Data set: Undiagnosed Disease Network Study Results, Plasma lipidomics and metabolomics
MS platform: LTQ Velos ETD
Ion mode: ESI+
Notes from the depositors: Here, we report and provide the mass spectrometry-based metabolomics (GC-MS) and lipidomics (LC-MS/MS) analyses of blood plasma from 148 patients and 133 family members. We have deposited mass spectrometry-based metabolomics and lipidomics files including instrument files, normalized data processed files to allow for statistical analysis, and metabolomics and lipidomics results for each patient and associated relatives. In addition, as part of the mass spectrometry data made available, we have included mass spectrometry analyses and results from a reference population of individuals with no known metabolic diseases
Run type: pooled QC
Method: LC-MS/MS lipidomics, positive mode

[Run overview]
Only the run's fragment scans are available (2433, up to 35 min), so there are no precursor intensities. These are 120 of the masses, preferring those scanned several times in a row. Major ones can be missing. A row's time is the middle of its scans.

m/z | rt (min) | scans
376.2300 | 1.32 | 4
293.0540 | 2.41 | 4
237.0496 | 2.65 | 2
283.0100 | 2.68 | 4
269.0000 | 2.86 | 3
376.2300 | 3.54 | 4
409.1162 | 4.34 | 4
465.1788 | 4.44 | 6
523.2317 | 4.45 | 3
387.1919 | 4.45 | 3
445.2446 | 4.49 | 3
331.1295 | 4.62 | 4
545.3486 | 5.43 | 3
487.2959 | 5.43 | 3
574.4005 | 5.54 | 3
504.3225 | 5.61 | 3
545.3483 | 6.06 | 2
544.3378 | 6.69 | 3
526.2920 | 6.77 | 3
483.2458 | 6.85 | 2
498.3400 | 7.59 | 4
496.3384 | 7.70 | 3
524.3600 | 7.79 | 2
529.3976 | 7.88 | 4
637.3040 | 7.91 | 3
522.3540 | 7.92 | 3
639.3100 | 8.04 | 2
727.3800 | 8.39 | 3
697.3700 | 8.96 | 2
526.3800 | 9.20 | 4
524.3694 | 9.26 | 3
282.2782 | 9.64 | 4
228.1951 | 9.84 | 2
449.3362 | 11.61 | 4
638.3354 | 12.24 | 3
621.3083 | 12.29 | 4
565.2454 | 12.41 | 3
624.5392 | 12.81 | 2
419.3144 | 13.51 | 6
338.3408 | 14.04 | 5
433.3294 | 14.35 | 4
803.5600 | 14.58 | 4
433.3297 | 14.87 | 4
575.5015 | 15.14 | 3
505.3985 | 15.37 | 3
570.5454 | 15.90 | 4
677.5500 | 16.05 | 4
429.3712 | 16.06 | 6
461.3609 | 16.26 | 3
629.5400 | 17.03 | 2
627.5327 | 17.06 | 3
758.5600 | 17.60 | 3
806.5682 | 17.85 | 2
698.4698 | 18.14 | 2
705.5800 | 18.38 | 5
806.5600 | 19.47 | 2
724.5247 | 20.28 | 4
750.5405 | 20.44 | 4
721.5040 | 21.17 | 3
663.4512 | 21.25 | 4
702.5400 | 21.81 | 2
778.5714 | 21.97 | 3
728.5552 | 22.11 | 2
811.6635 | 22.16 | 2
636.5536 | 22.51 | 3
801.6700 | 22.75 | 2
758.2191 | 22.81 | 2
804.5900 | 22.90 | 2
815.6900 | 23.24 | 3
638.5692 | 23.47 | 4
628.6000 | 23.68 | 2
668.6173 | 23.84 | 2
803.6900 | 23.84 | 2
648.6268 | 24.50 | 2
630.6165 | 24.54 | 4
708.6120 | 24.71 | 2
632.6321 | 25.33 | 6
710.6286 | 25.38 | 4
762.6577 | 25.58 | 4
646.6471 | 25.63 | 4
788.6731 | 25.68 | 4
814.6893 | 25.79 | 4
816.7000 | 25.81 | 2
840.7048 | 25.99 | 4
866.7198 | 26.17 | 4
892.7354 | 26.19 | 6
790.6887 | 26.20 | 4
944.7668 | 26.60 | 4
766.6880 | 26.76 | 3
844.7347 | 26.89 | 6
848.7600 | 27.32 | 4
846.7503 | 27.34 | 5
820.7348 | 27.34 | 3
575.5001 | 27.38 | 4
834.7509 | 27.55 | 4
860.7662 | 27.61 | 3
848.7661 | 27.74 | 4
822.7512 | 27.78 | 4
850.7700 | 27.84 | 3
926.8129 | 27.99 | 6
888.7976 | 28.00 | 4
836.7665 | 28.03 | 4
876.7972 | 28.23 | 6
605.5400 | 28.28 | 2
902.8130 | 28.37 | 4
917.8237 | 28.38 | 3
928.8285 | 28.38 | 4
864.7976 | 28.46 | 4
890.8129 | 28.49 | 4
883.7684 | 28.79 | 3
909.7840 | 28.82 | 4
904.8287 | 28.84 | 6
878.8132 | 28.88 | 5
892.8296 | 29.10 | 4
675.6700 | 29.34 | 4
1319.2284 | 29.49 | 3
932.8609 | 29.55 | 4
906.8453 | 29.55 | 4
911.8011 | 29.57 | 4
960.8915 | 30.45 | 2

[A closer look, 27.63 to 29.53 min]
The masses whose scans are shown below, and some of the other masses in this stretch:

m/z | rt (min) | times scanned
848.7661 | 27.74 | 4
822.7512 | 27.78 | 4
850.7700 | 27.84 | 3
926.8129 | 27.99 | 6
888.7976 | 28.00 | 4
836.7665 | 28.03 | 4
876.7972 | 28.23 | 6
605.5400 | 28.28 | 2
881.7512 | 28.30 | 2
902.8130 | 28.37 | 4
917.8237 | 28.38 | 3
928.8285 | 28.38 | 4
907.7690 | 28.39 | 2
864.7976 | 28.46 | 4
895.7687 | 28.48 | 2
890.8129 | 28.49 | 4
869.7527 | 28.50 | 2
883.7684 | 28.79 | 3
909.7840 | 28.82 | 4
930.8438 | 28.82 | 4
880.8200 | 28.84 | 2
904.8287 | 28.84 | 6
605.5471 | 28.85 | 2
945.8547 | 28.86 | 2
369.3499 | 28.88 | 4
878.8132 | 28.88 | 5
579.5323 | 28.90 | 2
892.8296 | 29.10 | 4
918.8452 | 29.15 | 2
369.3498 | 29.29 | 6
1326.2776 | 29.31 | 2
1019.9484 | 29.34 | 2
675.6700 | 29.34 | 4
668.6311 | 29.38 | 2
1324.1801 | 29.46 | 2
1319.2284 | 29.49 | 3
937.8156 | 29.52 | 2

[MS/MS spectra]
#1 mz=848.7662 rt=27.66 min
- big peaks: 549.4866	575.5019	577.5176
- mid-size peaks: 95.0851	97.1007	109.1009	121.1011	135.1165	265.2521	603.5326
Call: Level 3: TG 50:2 | C53H98O6 | [M+NH4]+.
Annotated peaks:
- 95.0851 C7H11+
- 97.1007 C7H13+
- 109.1009 C8H13+
- 121.1011 C9H13+
- 135.1165 C10H15+
- 265.2521 C18H33O+
- 549.4866 C35H65O4+
- 575.5019 C37H67O4+
- 577.5176 C37H69O4+
- 603.5326 C39H71O4+

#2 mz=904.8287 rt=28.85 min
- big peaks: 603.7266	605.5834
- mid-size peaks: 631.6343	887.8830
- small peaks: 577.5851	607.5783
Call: Best ion formula, uncertain: C57H110NO6+.
Annotated peaks:
- 605.5834 C40H77O3+
- 631.6343 C43H83O2+

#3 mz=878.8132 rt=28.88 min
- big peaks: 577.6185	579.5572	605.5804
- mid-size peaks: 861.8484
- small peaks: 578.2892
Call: Best ion formula, uncertain: C55H108NO6+. This scan alone may not settle the call.

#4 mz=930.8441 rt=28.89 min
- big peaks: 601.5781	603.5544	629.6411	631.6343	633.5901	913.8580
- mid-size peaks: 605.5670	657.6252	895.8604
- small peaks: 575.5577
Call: Best ion formula, uncertain: C59H112NO6+. (p = 0.79).
Annotated peaks:
- 601.5781 C40H75NO2+•
- 603.5544 C36H75O6+
- 631.6343 C43H83O2+

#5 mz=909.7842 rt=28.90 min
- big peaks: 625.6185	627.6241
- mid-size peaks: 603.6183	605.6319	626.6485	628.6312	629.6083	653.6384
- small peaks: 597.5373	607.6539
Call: The ion is C57H106NaO6+. This scan alone may not settle the call.

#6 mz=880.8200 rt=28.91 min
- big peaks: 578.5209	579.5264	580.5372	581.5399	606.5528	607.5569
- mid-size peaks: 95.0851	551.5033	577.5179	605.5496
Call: The ion is C55H108NO6+. What was isolated is the M+2 isotope of that ion.

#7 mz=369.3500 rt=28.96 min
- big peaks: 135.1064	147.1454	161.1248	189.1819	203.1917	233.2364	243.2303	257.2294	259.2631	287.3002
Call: Best ion formula, uncertain: C27H45+. This scan alone may not settle the call. Much of the strong signal is not assigned to this ion.

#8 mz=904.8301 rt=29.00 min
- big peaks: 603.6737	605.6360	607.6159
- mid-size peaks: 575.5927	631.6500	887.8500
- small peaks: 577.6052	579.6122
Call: Best ion formula, uncertain: C57H110NO6+. This scan alone may not settle the call.

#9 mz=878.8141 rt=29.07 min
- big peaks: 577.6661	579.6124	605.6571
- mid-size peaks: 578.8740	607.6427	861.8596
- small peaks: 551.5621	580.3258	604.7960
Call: The ion is C55H108NO6+. This scan alone may not settle the call.

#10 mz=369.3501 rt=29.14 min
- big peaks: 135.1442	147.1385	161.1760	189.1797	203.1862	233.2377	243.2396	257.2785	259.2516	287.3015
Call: Best ion formula, uncertain: C27H45+. This scan alone may not settle the call. Much of the strong signal is not assigned to this ion.

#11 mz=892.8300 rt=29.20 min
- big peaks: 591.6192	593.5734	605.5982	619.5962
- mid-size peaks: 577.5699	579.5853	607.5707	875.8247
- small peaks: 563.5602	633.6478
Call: Best ion formula, uncertain: C56H110NO6+. This scan alone may not settle the call.

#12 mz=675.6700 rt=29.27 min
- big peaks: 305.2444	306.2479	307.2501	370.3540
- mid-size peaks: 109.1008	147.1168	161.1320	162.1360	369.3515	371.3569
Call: By mass alone: 161.1320 C12H17+, 147.1168 C11H15+, 109.1008 C8H13+.

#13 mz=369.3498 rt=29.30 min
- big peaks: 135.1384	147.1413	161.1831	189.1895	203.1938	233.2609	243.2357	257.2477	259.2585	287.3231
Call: Best ion formula, uncertain: C27H45+. This scan alone may not settle the call. Much of the strong signal is not assigned to this ion.

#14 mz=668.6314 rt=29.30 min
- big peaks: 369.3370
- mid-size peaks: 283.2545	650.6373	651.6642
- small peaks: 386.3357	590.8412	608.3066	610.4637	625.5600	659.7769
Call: Best ion formula, uncertain: C45H82NO2+. (p = 0.71).
Annotated peaks:
- 369.3370 C26H43N+•

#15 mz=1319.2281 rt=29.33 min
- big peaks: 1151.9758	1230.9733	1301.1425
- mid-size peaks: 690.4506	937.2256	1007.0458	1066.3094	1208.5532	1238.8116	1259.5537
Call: Best ion formula, uncertain: C90H160NO4+. This ion alone may not settle the call. Much of the strong signal is not assigned to this ion.

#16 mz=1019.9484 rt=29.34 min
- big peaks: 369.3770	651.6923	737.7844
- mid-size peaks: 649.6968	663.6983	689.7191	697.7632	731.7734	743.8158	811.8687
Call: Best ion formula, uncertain: C72H123O2+. This scan alone may not settle the call. Much of the strong signal is not assigned to this ion.

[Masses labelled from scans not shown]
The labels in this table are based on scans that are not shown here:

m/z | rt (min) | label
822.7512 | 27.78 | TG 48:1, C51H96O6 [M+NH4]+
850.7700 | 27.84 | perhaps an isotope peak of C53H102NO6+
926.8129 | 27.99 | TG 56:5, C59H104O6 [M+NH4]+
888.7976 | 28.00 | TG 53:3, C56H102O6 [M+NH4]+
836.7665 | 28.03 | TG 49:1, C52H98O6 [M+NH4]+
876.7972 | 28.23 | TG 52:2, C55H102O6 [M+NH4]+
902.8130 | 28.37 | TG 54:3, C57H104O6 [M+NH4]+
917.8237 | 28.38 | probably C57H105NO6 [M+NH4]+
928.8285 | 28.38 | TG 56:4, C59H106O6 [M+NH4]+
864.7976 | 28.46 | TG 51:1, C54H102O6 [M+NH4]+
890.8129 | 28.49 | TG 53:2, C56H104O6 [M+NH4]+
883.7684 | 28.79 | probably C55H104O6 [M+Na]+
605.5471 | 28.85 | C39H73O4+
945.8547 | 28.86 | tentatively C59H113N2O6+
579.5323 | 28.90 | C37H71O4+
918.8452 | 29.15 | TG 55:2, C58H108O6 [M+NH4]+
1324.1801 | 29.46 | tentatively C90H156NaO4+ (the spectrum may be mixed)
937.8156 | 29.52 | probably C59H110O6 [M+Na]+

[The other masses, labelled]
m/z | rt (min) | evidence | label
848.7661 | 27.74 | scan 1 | TG 50:2, C53H98O6 [M+NH4]+
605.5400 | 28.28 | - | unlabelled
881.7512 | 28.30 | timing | probably [M+Na]+ of the molecule that gives 876.7972 (TG 52:2)
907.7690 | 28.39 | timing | probably [M+Na]+ of the molecule that gives 902.8130 (TG 54:3)
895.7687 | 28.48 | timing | probably [M+Na]+ of the molecule that gives 890.8129 (TG 53:2)
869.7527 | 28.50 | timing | probably [M+Na]+ of the molecule that gives 864.7976 (TG 51:1)
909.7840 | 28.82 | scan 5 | probably C57H106NaO6+
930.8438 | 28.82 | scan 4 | tentatively C59H112NO6+
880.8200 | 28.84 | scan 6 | perhaps an isotope peak of C55H108NO6+
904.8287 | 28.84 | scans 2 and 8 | tentatively C57H110NO6+
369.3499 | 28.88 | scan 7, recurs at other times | tentatively C27H45+ (the spectrum may be mixed) (perhaps background, or a peak's tail)
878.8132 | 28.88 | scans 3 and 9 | tentatively C55H108NO6+
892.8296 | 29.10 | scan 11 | tentatively C56H110NO6+
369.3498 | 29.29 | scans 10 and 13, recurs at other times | tentatively C27H45+ (the spectrum may be mixed) (perhaps background, or a peak's tail)
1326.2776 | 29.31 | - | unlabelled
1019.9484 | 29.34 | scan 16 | tentatively C72H123O2+ (the spectrum may be mixed)
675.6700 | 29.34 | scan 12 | unlabelled
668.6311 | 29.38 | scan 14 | tentatively C45H82NO2+
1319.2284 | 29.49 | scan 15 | tentatively C90H160NO4+ (the spectrum may be mixed)

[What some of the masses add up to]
- At 28.23 min, 2 masses probably come from one molecule, TG 52:2 (C55H102O6): 876.7972 [M+NH4]+ and 881.7512 [M+Na]+.
- At 28.37 min, 2 masses probably come from one molecule, TG 54:3 (C57H104O6): 902.8130 [M+NH4]+ and 907.7690 [M+Na]+.
- At 28.46 min, 2 masses probably come from one molecule, TG 51:1 (C54H102O6): 864.7976 [M+NH4]+ and 869.7527 [M+Na]+.
- At 28.49 min, 2 masses probably come from one molecule, TG 53:2 (C56H104O6): 890.8129 [M+NH4]+ and 895.7687 [M+Na]+.